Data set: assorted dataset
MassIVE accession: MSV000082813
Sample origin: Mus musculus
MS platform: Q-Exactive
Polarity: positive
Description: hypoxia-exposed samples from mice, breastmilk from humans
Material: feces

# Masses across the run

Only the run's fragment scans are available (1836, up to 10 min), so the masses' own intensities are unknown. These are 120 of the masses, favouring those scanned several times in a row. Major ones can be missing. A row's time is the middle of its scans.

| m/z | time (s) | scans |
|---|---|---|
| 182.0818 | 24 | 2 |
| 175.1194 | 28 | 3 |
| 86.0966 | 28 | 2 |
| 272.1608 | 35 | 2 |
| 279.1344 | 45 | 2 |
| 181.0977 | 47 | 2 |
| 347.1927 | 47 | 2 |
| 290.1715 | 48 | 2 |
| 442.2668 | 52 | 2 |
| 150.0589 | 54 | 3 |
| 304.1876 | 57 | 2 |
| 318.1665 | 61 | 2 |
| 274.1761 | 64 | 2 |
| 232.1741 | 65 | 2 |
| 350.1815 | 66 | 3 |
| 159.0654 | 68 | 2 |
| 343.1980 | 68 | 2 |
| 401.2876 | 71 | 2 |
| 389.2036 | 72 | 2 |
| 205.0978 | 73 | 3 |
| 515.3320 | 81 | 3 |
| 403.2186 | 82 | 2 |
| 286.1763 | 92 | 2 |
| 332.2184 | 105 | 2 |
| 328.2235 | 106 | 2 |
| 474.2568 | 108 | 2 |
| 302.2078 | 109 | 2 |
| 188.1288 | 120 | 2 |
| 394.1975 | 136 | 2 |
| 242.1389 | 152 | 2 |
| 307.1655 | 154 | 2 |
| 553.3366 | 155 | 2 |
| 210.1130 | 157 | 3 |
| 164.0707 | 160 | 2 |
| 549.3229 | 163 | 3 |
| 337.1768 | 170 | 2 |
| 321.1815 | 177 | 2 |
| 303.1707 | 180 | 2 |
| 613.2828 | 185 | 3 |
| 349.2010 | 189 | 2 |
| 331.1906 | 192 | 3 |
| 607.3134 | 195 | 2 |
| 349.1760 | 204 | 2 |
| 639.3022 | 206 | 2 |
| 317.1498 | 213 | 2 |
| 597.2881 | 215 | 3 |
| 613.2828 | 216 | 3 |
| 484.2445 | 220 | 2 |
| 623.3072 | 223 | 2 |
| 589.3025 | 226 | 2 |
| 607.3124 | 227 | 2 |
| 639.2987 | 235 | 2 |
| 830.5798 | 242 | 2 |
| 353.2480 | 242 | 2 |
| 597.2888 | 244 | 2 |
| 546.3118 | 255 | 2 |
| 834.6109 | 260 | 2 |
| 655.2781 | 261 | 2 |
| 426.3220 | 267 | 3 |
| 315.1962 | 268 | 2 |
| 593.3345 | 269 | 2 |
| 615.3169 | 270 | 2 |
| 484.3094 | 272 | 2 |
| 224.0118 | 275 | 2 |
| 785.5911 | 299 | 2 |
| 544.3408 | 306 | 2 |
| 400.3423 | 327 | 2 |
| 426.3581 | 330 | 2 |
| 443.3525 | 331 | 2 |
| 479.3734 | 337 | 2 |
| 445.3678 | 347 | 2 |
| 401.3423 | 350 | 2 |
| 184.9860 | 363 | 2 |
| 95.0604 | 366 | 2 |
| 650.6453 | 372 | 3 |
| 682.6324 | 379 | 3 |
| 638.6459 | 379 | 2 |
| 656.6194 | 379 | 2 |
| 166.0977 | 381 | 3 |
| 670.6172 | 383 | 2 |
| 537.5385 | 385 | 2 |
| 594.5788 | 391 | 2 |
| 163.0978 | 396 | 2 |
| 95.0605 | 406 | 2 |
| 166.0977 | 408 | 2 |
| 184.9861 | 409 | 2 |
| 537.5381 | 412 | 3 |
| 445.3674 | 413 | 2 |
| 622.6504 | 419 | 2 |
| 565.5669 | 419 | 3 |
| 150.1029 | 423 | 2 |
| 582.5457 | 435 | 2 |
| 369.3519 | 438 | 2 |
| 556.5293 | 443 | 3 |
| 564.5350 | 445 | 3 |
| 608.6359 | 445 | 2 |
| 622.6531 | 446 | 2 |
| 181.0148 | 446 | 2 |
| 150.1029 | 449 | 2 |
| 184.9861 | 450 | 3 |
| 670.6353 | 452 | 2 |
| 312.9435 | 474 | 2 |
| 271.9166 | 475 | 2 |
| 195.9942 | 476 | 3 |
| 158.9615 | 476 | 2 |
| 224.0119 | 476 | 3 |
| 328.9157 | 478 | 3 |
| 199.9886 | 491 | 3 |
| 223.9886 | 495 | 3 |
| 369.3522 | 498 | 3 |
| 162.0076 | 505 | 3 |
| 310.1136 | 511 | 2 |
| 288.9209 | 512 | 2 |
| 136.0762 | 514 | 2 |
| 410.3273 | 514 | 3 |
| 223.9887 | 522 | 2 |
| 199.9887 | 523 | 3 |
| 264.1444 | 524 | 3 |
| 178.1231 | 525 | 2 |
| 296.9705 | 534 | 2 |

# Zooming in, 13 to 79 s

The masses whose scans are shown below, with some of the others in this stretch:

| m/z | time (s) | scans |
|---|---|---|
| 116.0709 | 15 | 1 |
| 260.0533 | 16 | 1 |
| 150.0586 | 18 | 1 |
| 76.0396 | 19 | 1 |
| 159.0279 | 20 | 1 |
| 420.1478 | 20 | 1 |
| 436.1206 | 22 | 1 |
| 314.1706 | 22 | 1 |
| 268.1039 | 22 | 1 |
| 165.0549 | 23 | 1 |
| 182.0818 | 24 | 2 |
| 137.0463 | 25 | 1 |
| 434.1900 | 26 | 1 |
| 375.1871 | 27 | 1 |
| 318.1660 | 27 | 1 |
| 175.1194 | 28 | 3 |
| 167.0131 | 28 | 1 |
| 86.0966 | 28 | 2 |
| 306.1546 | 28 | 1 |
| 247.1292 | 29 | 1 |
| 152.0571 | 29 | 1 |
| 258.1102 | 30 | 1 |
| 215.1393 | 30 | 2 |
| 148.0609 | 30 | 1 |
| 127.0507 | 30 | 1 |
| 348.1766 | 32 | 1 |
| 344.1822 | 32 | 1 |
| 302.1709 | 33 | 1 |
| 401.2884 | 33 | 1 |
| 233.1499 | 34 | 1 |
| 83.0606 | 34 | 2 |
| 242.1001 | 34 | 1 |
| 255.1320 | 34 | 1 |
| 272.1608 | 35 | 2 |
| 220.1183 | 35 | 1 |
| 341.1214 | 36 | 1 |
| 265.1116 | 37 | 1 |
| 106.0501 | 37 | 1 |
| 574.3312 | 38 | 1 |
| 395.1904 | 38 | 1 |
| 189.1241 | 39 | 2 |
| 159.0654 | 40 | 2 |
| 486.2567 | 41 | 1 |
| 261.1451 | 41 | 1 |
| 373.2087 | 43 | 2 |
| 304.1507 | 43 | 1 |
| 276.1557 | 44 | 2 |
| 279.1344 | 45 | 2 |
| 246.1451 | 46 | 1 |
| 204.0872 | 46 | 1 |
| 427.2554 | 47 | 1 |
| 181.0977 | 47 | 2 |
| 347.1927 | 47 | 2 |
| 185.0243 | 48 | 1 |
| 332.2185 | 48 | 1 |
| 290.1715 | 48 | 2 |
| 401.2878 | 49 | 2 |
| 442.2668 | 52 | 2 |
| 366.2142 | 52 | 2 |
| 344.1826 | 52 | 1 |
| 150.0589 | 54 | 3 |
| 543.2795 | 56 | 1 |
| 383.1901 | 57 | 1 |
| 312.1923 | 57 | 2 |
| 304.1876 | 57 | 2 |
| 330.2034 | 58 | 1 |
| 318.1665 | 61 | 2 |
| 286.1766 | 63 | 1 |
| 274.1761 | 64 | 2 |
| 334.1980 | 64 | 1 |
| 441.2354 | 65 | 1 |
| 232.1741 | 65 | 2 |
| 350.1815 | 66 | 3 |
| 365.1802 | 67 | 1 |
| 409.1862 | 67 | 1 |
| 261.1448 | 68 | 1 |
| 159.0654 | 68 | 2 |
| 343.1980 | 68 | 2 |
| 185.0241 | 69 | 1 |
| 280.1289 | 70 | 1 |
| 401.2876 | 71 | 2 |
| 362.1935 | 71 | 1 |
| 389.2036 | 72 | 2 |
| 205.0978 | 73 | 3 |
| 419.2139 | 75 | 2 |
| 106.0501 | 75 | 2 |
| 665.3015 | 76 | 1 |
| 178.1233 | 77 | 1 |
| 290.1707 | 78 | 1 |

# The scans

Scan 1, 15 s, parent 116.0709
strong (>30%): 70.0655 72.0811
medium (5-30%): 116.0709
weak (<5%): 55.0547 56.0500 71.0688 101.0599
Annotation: Ion formula C5H10NO2+; adduct and structure open. Likely class: Carboxylic acids and derivatives. May be an in-source fragment.
Peak assignments:
55.0547 C4H7+ (loss of CH3NO2)
70.0655 C4H8N+ (loss of CH2O2)
72.0811 C4H10N+ (loss of CO2)
116.0709 C5H10NO2+ (precursor)

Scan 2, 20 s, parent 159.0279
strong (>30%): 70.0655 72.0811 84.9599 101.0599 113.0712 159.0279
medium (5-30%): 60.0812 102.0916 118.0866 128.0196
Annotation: Ion formula probably C5H4N4NaO+. Another ion of the same compound would help confirm this. Some main peaks are unassigned, so the spectrum may be mixed.

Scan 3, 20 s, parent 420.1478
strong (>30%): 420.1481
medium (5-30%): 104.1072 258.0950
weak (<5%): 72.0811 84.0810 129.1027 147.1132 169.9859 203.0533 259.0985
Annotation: Likely formula C15H27NO11 ([M+Na]+, ion C15H27NNaO11+). This scan alone may not settle the call.
Structure candidates for C15H27NO11 [M+Na]+, most likely first:
COC1OC(CO)C(O)C(OC2OC(CO)C(O)C(O)C2O)C1NC(C)=O, p=0.11
beta-Galp-(1->4)-GlcpNAc-OMe, COC1OC(CO)C(OC2OC(CO)C(O)C(O)C2O)C(O)C1NC(C)=O, p=0.03
something else, p=0.86
Peak assignments:
72.0811 C4H10N+
84.0810 C5H10N+
104.1072 C5H14NO+
203.0533 C6H12NaO6+
258.0950 C9H17NNaO6+
420.1481 C15H27NNaO11+ (precursor)

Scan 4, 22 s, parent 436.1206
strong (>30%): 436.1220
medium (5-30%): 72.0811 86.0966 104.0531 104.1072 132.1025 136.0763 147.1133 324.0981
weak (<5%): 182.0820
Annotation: Comes out with scan 3, and the two masses fit one molecule, C15H27NO11, as [M+Na]+ there and [M+K]+ here. Without that clue: By mass alone: 147.1133 C6H15N2O2+, 136.0763 C8H10NO+, 132.1025 C6H14NO2+, 104.1072 C5H14NO+, 86.0966 C5H12N+, 72.0811 C4H10N+. Often a marker: 136.0763 (tyrosine immonium), 104.1072 (choline), 86.0966 (leucine or isoleucine immonium); isomers are possible. Formula candidates: C16H26N3O7S2+ 0.24; C18H23N5O4PS+ 0.08. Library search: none.

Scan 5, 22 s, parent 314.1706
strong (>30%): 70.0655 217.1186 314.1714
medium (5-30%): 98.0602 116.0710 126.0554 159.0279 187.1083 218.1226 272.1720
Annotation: [M+H]+ of C14H23N3O5; a weak lead is Pro-Pro-Thr, CC(O)C(NC(=O)C1CCCN1C(=O)C1CCCN1)C(=O)O or something close to it. Likely class: Polypeptides.
Peak assignments:
70.0655 C4H8N+
98.0602 C5H8NO+
116.0710 C5H10NO2+
126.0554 C6H8NO2+
187.1083 C8H15N2O3+
217.1186 C9H17N2O4+ (loss of C5H7NO)
314.1714 C14H24N3O5+ (precursor)

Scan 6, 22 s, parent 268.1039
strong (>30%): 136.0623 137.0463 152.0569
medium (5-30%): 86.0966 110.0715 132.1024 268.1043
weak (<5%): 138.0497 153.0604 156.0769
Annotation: Likely Adenosine, Nc1ncnc2c1ncn2C1OC(CO)C(O)C1O (C10H13N5O4, [M+H]+). Likely class: Purine nucleosides.
Structure candidates for C10H13N5O4 [M+H]+, most likely first:
Adenosine, Nc1ncnc2c1ncn2C1OC(CO)C(O)C1O, p=0.79
something else, p=0.21
Peak assignments:
110.0715 C5H8N3+
136.0623 C5H6N5+ protonated adenine
137.0463 C5H5N4O+
152.0569 C5H6N5O+
268.1043 C10H14N5O4+ (precursor)

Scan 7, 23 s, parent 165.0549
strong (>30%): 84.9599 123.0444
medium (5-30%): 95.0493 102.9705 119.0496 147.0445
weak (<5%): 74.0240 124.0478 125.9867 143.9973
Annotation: Ion formula C9H9O3+; adduct and structure open. Some main peaks are unassigned, so the spectrum may be mixed.

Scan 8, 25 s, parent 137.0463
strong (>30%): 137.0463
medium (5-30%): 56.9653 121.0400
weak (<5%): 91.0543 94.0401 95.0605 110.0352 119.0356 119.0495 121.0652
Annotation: Likely formula C5H4N4O ([M+H]+, ion C5H5N4O+).

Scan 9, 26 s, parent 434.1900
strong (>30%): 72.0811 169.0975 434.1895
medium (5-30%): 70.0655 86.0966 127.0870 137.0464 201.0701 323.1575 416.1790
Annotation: Likely formula C17H31N5O4S2 ([M+H]+, ion C17H32N5O4S2+). Likely class: Carboxylic acids and derivatives.
Peak assignments:
70.0655 C4H8N+
72.0811 C4H10N+
86.0966 C5H12N+
127.0870 C6H11N2O+
169.0975 C8H13N2O2+
323.1575 C12H27N4O2S2+
416.1790 C17H30N5O3S2+ (loss of H2O)
434.1895 C17H32N5O4S2+ (precursor)

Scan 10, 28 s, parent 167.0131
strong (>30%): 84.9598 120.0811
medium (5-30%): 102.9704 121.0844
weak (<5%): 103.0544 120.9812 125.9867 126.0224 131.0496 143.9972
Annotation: Likely calcium adduct ion: CaC5H7N2O2+.

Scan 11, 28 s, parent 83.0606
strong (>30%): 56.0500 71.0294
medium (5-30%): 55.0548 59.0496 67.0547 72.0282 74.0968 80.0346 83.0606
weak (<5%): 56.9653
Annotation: Ion formula C4H7N2+; adduct and structure open. This scan alone may not settle the call. Some main peaks are unassigned, so the spectrum may be mixed.

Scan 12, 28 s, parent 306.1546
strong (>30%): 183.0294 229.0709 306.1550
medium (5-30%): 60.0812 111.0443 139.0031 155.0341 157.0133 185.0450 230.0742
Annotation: Ion formula probably C13H24NO7+.
Peak assignments:
60.0812 C3H10N+
111.0443 C6H7O2+
155.0341 C7H7O4+
157.0133 C6H5O5+
229.0709 C10H13O6+
306.1550 C13H24NO7+ (precursor)

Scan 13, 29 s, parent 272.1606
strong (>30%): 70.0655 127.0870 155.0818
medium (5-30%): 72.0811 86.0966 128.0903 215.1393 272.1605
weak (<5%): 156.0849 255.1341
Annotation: [M+H]+ of C12H21N3O4; a weak lead is Gly-Pro-Val, CC(C)C(NC(=O)C1CCCN1C(=O)CN)C(=O)O or something close to it. Likely class: Polypeptides.
Peak assignments:
70.0655 C4H8N+
72.0811 C4H10N+
86.0966 C5H12N+
127.0870 C6H11N2O+
155.0818 C7H11N2O2+
215.1393 C10H19N2O3+ (loss of C2H3NO)
272.1605 C12H22N3O4+ (precursor)

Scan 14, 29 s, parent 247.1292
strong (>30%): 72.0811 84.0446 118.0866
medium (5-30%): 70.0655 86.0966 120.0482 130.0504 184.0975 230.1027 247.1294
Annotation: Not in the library, but it fragments like gamma-Glutamylleucine (CC(C)CC(NC(=O)CCC(N)C(=O)O)C(=O)O) offset by -14.0157 = -CH2. Formula C10H18N2O5, [M+H]+. The link is tentative.
Peak assignments:
72.0811 C4H10N+
84.0446 C4H6NO+
86.0966 C5H12N+
118.0866 C5H12NO2+
130.0504 C5H8NO3+
184.0975 C9H14NO3+ (loss of CH5NO2)
230.1027 C10H16NO5+ (loss of NH3)
247.1294 C10H19N2O5+ (precursor)

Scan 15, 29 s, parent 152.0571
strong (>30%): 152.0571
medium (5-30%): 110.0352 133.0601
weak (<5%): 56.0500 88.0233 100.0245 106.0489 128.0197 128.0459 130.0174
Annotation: Ion formula C5H6N5O+; adduct and structure open.

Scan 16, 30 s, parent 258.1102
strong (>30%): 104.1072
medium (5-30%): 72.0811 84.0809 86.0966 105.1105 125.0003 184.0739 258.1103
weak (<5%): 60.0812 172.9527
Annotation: Glycero-3-phosphocholine, C8H21NO6P, [M]+, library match (level 2). SMILES C[N+](C)(C)CCOP(=O)(O)OCC(O)CO. Class: Lipids and lipid-like molecules > Glycerophospholipids.
Peak assignments:
60.0812 C3H10N+
86.0966 C5H12N+
104.1072 C5H14NO+
125.0003 C2H6O4P+
184.0739 C5H15NO4P+ (loss of C3H6O2)
258.1103 C8H21NO6P+ (precursor)

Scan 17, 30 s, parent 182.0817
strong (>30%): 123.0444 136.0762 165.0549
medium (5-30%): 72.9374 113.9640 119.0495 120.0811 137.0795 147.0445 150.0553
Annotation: C9H11NO3, [M+H]+: Tyrosine or an isomer (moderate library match). NC(Cc1ccc(O)cc1)C(=O)O. Compound class: Organic acids and derivatives > Carboxylic acids and derivatives.
Peak assignments:
119.0495 C8H7O+ (loss of CH5NO2)
123.0444 C7H7O2+ (loss of C2H5NO)
136.0762 C8H10NO+ (loss of CH2O2)
147.0445 C9H7O2+ (loss of H2O + NH3)
165.0549 C9H9O3+ (loss of NH3)

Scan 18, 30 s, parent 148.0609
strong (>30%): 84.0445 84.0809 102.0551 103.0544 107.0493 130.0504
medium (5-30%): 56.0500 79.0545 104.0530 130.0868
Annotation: C5H9NO4, seen as [M+H]+; assigned to glutamic acid, NC(CCC(=O)O)C(=O)O.

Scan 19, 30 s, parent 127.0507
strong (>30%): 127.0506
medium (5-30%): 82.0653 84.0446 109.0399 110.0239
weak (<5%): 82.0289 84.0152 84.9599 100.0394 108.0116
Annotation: Likely Thymine, Cc1cnc(O)nc1O (C5H6N2O2, [M+H]+). Likely class: Diazines.
Structure candidates for C5H6N2O2 [M+H]+, most likely first:
Thymine, Cc1cnc(O)nc1O, p=0.86
something else, p=0.14
Peak assignments:
82.0289 C4H4NO+ (loss of CH3NO)
84.0446 C4H6NO+ (loss of HNCO)
100.0394 C4H6NO2+ (loss of HCN)
109.0399 C5H5N2O+ (loss of H2O)
110.0239 C5H4NO2+ (loss of NH3)
127.0506 C5H7N2O2+ (precursor)

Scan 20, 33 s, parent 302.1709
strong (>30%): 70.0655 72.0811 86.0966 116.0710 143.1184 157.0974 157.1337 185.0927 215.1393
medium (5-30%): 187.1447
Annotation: Likely formula C13H23N3O5 ([M+H]+, ion C13H24N3O5+). Likely class: Carboxylic acids and derivatives.
Structure candidates for C13H23N3O5 [M+H]+, most likely first:
Ser-Pro-Val, CC(C)C(NC(=O)C1CCCN1C(=O)C(N)CO)C(=O)O, p=0.15
Ser-Val-Pro, CC(C)C(NC(=O)C(N)CO)C(=O)N1CCCC1C(=O)O, p=0.10
Pro-Ser-Val, CC(C)C(NC(=O)C(CO)NC(=O)C1CCCN1)C(=O)O, p=0.07
something else, p=0.68
Peak assignments:
70.0655 C4H8N+
72.0811 C4H10N+
86.0966 C5H12N+
116.0710 C5H10NO2+
143.1184 C7H15N2O+
157.0974 C7H13N2O2+
157.1337 C8H17N2O+
185.0927 C8H13N2O3+
187.1447 C9H19N2O2+
215.1393 C10H19N2O3+ (loss of C3H5NO2)

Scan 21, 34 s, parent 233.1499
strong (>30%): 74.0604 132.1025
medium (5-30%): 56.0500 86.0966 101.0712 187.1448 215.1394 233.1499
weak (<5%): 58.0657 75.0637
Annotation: Likely formula C10H20N2O4 ([M+H]+, ion C10H21N2O4+). Likely class: Carboxylic acids and derivatives.
Peak assignments:
56.0500 C3H6N+
74.0604 C3H8NO+
86.0966 C5H12N+
101.0712 C4H9N2O+
132.1025 C6H14NO2+
187.1448 C9H19N2O2+ (loss of CH2O2)
215.1394 C10H19N2O3+ (loss of H2O)
233.1499 C10H21N2O4+ (precursor)

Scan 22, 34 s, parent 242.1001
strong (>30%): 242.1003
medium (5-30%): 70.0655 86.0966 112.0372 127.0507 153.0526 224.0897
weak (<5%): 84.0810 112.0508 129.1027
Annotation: Ion formula C9H17NNaO5+; adduct and structure open.
Peak assignments:
70.0655 C4H8N+
84.0810 C5H10N+
86.0966 C5H12N+
112.0372 C3H7NNaO2+
153.0526 C6H10NaO3+ (loss of C3H7NO2)
224.0897 C9H15NNaO4+ (loss of H2O)
242.1003 C9H17NNaO5+ (precursor)

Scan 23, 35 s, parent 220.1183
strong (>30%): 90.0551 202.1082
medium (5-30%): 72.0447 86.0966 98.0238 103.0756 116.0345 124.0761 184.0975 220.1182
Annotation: Level 2: pantothenic acid | C9H17NO5 | [M+H]+ | CC(C)(CO)C(O)C(=O)NCCC(=O)O. Class: Organic oxygen compounds > Organooxygen compounds.
Peak assignments:
72.0447 C3H6NO+
86.0966 C5H12N+
90.0551 C3H8NO2+
98.0238 C4H4NO2+
103.0756 C5H11O2+
116.0345 C4H6NO3+
124.0761 C7H10NO+
184.0975 C9H14NO3+ (loss of 2 H2O)
202.1082 C9H16NO4+ (loss of H2O)
220.1182 C9H18NO5+ (precursor)

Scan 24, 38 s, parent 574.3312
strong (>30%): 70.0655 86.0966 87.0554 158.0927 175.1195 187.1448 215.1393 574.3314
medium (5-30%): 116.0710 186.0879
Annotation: Likely formula C23H43N9O8 ([M+H]+, ion C23H44N9O8+). Likely class: Polypeptides.
Structure candidates for C23H43N9O8 [M+H]+, most likely first:
CC(C)CC(NC(=O)C(N)C(C)O)C(=O)NC(CC(N)=O)C(=O)NC(C)C(=O)NC(CCCNC(=N)N)C(=O)O (in silico), p=0.13
something else, p=0.87
Peak assignments:
70.0655 C4H8N+
86.0966 C5H12N+
87.0554 C3H7N2O+
116.0710 C5H10NO2+
158.0927 C6H12N3O2+
175.1195 C6H15N4O2+
186.0879 C7H12N3O3+
187.1448 C9H19N2O2+
215.1393 C10H19N2O3+
574.3314 C23H44N9O8+ (precursor)

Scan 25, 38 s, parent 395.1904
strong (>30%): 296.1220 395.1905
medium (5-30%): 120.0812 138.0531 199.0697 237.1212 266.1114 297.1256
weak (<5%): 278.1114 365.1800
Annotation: Likely formula C16H28N4O6 ([M+Na]+, ion C16H28N4NaO6+). Likely class: Polypeptides.
Structure candidates for C16H28N4O6 [M+Na]+, most likely first:
CC(N)C(=O)NC(CO)C(=O)N1CCCC1C(=O)NC(C(=O)O)C(C)C (in silico), p=0.21
something else, p=0.79
Peak assignments:
120.0812 C8H10N+
138.0531 C5H9NNaO2+
199.0697 C6H12N2NaO4+
237.1212 C10H18N2NaO3+
266.1114 C10H17N3NaO4+
278.1114 C11H17N3NaO4+
296.1220 C11H19N3NaO5+ (loss of C5H9NO)
365.1800 C15H26N4NaO5+ (loss of CH2O)
395.1905 C16H28N4NaO6+ (precursor)

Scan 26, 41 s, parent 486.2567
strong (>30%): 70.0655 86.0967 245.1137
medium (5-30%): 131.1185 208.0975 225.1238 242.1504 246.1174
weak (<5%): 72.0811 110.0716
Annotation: Ion formula C21H36N5O8+; adduct and structure open.
Peak assignments:
70.0655 C4H8N+
86.0967 C5H12N+
110.0716 C5H8N3+
131.1185 C6H15N2O+
208.0975 C11H14NO3+
225.1238 C11H17N2O3+
242.1504 C11H20N3O3+
245.1137 C10H17N2O5+

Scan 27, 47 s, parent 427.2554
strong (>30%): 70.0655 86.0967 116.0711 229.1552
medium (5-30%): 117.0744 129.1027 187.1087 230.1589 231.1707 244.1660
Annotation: Likely formula C20H34N4O6 ([M+H]+, ion C20H35N4O6+).
Peak assignments:
70.0655 C4H8N+
86.0967 C5H12N+
116.0711 C5H10NO2+
129.1027 C6H13N2O+
187.1087 C8H15N2O3+
229.1552 C11H21N2O3+
231.1707 C11H23N2O3+
244.1660 C11H22N3O3+

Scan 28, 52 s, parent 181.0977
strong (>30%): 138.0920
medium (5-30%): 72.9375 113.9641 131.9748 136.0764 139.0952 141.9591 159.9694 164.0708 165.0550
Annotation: Ion formula C9H13N2O2+; adduct and structure open.
Peak assignments:
136.0764 C8H10NO+ (loss of CH3NO)
138.0920 C8H12NO+ (loss of HNCO)
164.0708 C9H10NO2+ (loss of NH3)

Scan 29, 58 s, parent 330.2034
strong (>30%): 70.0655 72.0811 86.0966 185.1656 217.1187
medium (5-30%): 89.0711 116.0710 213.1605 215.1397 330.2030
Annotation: [M+H]+ of C15H27N3O5; a weak lead is Ile-Thr-Pro, CCC(C)C(N)C(=O)NC(C(=O)N1CCCC1C(=O)O)C(C)O or something close to it. Likely class: Carboxylic acids and derivatives.
Structure candidates for C15H27N3O5 [M+H]+, most likely first:
Ile-Thr-Pro, CCC(C)C(N)C(=O)NC(C(=O)N1CCCC1C(=O)O)C(C)O, p=0.10
Leu-Thr-Pro, CC(C)CC(N)C(=O)NC(C(=O)N1CCCC1C(=O)O)C(C)O, p=0.07
something else, p=0.83
Peak assignments:
70.0655 C4H8N+
72.0811 C4H10N+
86.0966 C5H12N+
89.0711 C3H9N2O+
116.0710 C5H10NO2+
185.1656 C10H21N2O+
213.1605 C11H21N2O2+
215.1397 C10H19N2O3+
217.1187 C9H17N2O4+
330.2030 C15H28N3O5+ (precursor)

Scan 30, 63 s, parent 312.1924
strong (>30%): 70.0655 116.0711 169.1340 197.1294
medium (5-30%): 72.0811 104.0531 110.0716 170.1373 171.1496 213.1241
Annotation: Appears at about the same time as scan 29, and the two masses fit one molecule, C15H27N3O5, as [M+H]+ there and [M+H-H2O]+ here. The ion is then C15H26N3O4+.
Peak assignments:
70.0655 C4H8N+
72.0811 C4H10N+
110.0716 C5H8N3+
116.0711 C5H10NO2+
169.1340 C9H17N2O+
171.1496 C9H19N2O+
197.1294 C10H17N2O2+
213.1241 C10H17N2O3+ (loss of C5H9NO)

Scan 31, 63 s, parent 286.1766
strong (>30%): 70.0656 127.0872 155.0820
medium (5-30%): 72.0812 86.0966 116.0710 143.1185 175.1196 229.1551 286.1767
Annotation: Level 3: related to the [M+H]+ ion of diprotin A, CCC(C)C(N)C(=O)N1CCCC1C(=O)NC(C(=O)O)C(C)CC, with -C4H8 (-56.0626 Da). Formula C13H23N3O4, [M+H]+. Treat the relationship as a lead only.
Peak assignments:
70.0656 C4H8N+
72.0812 C4H10N+
86.0966 C5H12N+
116.0710 C5H10NO2+
127.0872 C6H11N2O+
155.0820 C7H11N2O2+
229.1551 C11H21N2O3+ (loss of C2H3NO)
286.1767 C13H24N3O4+ (precursor)

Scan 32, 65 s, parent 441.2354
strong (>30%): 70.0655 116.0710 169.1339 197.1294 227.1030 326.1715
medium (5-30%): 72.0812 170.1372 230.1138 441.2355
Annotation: Likely formula C20H32N4O7 ([M+H]+, ion C20H33N4O7+). Likely class: Polypeptides.
Structure candidates for C20H32N4O7 [M+H]+, most likely first:
CC(C)C(NC(=O)C1CCCN1)C(=O)NC(CCC(=O)O)C(=O)N1CCCC1C(=O)O (in silico), p=0.22
something else, p=0.78
Peak assignments:
70.0655 C4H8N+
72.0812 C4H10N+
116.0710 C5H10NO2+
169.1339 C9H17N2O+
197.1294 C10H17N2O2+
227.1030 C10H15N2O4+
230.1138 C9H16N3O4+
326.1715 C15H24N3O5+
441.2355 C20H33N4O7+ (precursor)

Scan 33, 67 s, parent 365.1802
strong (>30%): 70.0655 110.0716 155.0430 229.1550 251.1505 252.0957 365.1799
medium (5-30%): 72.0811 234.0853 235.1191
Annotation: Likely formula C15H26N4O5 ([M+Na]+, ion C15H26N4NaO5+). Another ion of the same compound would help confirm this.
Peak assignments:
70.0655 C4H8N+
72.0811 C4H10N+
110.0716 C5H8N3+
155.0430 C4H8N2NaO3+
229.1550 C11H21N2O3+
234.0853 C9H13N3NaO3+
235.1191 C11H15N4O2+
251.1505 C12H19N4O2+
252.0957 C9H15N3NaO4+
365.1799 C15H26N4NaO5+ (precursor)

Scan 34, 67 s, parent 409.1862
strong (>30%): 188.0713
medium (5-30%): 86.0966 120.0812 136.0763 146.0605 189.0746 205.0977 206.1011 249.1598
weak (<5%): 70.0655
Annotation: Ion formula C22H25N4O4+; adduct and structure open.
Peak assignments:
70.0655 C4H8N+
86.0966 C5H12N+
120.0812 C8H10N+
136.0763 C8H10NO+
146.0605 C9H8NO+
188.0713 C11H10NO2+
205.0977 C11H13N2O2+
249.1598 C14H21N2O2+

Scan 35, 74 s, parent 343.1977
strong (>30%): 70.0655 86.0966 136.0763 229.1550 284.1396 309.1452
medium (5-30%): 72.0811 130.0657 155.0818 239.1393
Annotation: Elutes with scan 33, and together they fit one molecule, C15H26N4O5, as [M+Na]+ there and [M+H]+ here. That would make the ion C15H27N4O5+.
Structure candidates for C15H26N4O5 [M+H]+, most likely first:
Asn-Pro-Ile, CCC(C)C(NC(=O)C1CCCN1C(=O)C(N)CC(N)=O)C(=O)O, p=0.10
Asn-Pro-Leu, CC(C)CC(NC(=O)C1CCCN1C(=O)C(N)CC(N)=O)C(=O)O, p=0.06
something else, p=0.84
Peak assignments:
70.0655 C4H8N+
72.0811 C4H10N+
86.0966 C5H12N+
130.0657 C9H8N+
136.0763 C8H10NO+
155.0818 C7H11N2O2+
229.1550 C11H21N2O3+
239.1393 C12H19N2O3+

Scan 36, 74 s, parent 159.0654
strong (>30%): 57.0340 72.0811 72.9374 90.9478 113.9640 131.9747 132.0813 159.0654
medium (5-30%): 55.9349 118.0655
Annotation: Ion formula probably C7H11O4+. This scan alone may not settle the call. Some main peaks are unassigned, so the spectrum may be mixed.

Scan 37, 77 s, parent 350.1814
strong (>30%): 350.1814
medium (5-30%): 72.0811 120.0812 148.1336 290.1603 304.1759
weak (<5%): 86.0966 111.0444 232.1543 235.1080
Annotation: Ion formula probably C15H28NO8+.
Peak assignments:
72.0811 C4H10N+
86.0966 C5H12N+
111.0444 C6H7O2+
120.0812 C8H10N+
148.1336 C7H18NO2+
232.1543 C11H22NO4+
290.1603 C13H24NO6+ (loss of C2H4O2)
304.1759 C14H26NO6+ (loss of CH2O2)
350.1814 C15H28NO8+ (precursor)

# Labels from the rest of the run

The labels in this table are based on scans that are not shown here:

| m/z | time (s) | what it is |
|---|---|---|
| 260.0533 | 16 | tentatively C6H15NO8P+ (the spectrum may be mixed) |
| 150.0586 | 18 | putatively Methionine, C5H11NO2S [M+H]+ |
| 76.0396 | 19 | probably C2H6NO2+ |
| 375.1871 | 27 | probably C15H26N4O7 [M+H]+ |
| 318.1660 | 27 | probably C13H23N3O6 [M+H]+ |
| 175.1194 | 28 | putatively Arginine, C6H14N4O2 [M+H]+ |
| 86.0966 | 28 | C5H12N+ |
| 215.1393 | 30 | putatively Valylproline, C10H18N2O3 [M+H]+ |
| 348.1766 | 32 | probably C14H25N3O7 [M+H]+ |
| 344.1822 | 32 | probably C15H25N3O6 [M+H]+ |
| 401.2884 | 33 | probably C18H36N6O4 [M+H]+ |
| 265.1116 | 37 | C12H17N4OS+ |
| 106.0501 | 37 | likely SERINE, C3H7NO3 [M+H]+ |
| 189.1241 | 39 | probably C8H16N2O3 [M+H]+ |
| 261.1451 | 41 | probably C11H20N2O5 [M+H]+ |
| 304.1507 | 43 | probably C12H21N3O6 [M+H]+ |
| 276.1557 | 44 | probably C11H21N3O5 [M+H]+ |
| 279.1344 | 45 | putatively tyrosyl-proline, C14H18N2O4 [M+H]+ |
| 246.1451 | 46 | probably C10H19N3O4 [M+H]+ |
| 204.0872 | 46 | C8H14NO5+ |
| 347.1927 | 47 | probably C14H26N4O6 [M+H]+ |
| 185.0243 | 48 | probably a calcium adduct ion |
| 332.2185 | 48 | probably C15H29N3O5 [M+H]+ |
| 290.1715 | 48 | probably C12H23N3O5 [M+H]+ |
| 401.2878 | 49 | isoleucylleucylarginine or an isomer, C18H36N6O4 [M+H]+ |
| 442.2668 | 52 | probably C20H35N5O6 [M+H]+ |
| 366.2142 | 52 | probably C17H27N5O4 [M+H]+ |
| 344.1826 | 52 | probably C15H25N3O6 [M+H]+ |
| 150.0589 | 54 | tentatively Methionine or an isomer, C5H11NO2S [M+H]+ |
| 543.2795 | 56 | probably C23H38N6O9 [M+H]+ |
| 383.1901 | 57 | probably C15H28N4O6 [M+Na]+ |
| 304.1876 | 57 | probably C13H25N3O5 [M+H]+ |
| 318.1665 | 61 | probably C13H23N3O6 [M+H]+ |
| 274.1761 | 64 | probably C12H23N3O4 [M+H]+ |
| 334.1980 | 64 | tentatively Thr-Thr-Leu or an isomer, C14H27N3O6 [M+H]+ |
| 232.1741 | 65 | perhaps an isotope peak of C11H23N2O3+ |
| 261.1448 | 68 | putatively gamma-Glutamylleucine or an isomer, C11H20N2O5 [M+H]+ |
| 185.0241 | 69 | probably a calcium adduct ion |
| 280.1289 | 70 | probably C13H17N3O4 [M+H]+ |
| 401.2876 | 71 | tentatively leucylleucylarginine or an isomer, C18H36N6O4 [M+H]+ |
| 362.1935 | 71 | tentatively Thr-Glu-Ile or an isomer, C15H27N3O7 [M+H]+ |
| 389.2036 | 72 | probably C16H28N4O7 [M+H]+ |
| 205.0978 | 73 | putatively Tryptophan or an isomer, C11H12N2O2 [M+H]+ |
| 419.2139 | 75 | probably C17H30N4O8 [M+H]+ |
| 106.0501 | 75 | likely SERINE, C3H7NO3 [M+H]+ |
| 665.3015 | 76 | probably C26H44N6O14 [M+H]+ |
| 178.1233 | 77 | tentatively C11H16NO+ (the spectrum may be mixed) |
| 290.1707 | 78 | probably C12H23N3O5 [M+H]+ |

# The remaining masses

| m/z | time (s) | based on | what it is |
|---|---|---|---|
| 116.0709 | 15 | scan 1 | C5H10NO2+ |
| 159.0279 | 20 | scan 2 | tentatively C5H4N4NaO+ (the spectrum may be mixed) |
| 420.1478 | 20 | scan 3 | probably C15H27NO11 [M+Na]+ |
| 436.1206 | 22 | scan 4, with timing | probably [M+K]+ of the molecule that gives 420.1478 (C15H27NO11) |
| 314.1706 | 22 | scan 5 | tentatively Pro-Pro-Thr or an isomer, C14H23N3O5 [M+H]+ |
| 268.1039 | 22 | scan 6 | likely Adenosine, C10H13N5O4 [M+H]+ |
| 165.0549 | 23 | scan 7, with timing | probably [M+H-NH3]+ of the molecule that gives 182.0818 (tentatively Tyrosine or an isomer) |
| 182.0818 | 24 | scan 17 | tentatively Tyrosine or an isomer, C9H11NO3 [M+H]+ |
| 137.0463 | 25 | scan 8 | probably C5H4N4O [M+H]+ |
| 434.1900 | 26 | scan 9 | probably C17H31N5O4S2 [M+H]+ |
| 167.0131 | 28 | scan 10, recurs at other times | probably a calcium adduct ion (perhaps background, or a peak's tail) |
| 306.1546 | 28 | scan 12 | tentatively C13H24NO7+ |
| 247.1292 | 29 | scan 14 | probably C10H18N2O5 [M+H]+ |
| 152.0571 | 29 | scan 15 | probably C5H6N5O+ |
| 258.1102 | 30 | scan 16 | putatively Glycero-3-phosphocholine, C8H21NO6P [M]+ |
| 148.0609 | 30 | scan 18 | likely glutamic acid, C5H9NO4 [M+H]+ |
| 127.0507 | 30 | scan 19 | likely Thymine, C5H6N2O2 [M+H]+ |
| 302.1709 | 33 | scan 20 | probably C13H23N3O5 [M+H]+ |
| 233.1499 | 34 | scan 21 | probably C10H20N2O4 [M+H]+ |
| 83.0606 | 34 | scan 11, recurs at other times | probably C4H7N2+ (the spectrum may be mixed) (perhaps background, or a peak's tail) |
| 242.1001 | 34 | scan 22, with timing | probably [M+Na]+ of the molecule that gives 220.1183 (putatively pantothenic acid) |
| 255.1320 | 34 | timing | probably [M+Na]+ of the molecule that gives 233.1499 (C10H20N2O4) |
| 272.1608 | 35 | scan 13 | tentatively Gly-Pro-Val or an isomer, C12H21N3O4 [M+H]+ |
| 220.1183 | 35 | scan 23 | putatively pantothenic acid, C9H17NO5 [M+H]+ |
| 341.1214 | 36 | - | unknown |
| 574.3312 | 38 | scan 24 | probably C23H43N9O8 [M+H]+ |
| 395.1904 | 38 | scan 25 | probably C16H28N4O6 [M+Na]+ |
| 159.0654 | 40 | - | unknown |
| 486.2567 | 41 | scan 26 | C21H36N5O8+ |
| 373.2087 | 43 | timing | probably [M+H]+ of the molecule that gives 395.1904 (C16H28N4O6) |
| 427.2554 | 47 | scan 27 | probably C20H34N4O6 [M+H]+ |
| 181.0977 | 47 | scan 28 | C9H13N2O2+ |
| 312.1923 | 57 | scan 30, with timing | probably [M+H-H2O]+ of the molecule that gives 330.2034 (tentatively Ile-Thr-Pro or an isomer) |
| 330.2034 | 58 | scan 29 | tentatively Ile-Thr-Pro or an isomer, C15H27N3O5 [M+H]+ |
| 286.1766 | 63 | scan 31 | probably C13H23N3O4 [M+H]+ |
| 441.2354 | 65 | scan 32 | probably C20H32N4O7 [M+H]+ |
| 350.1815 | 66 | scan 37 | tentatively C15H28NO8+ |
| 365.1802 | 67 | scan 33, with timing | probably [M+Na]+ of the molecule that gives 343.1980 (C15H26N4O5) |
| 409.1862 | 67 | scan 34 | C22H25N4O4+ |
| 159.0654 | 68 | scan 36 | tentatively C7H11O4+ (the spectrum may be mixed) |
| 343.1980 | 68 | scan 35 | probably C15H26N4O5 [M+H]+ |

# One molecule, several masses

- At 20 s, 2 masses probably come from one molecule, C15H27NO11: 420.1478 [M+Na]+ and 436.1206 [M+K]+.
- At 24 s, 2 masses probably come from one molecule, tentatively Tyrosine or an isomer (C9H11NO3): 182.0818 [M+H]+ and 165.0549 [M+H-NH3]+.
- At 34 s, 2 masses probably come from one molecule, C10H20N2O4: 233.1499 [M+H]+ and 255.1320 [M+Na]+.
- At 35 s, 2 masses probably come from one molecule, putatively pantothenic acid (C9H17NO5): 220.1183 [M+H]+ and 242.1001 [M+Na]+.
- At 38 s, 2 masses probably come from one molecule, C16H28N4O6: 395.1904 [M+Na]+ and 373.2087 [M+H]+.
- At 58 s, 2 masses probably come from one molecule, tentatively Ile-Thr-Pro or an isomer (C15H27N3O5): 330.2034 [M+H]+ and 312.1923 [M+H-H2O]+.
- At 68 s, 2 masses probably come from one molecule, C15H26N4O5: 343.1980 [M+H]+ and 365.1802 [M+Na]+.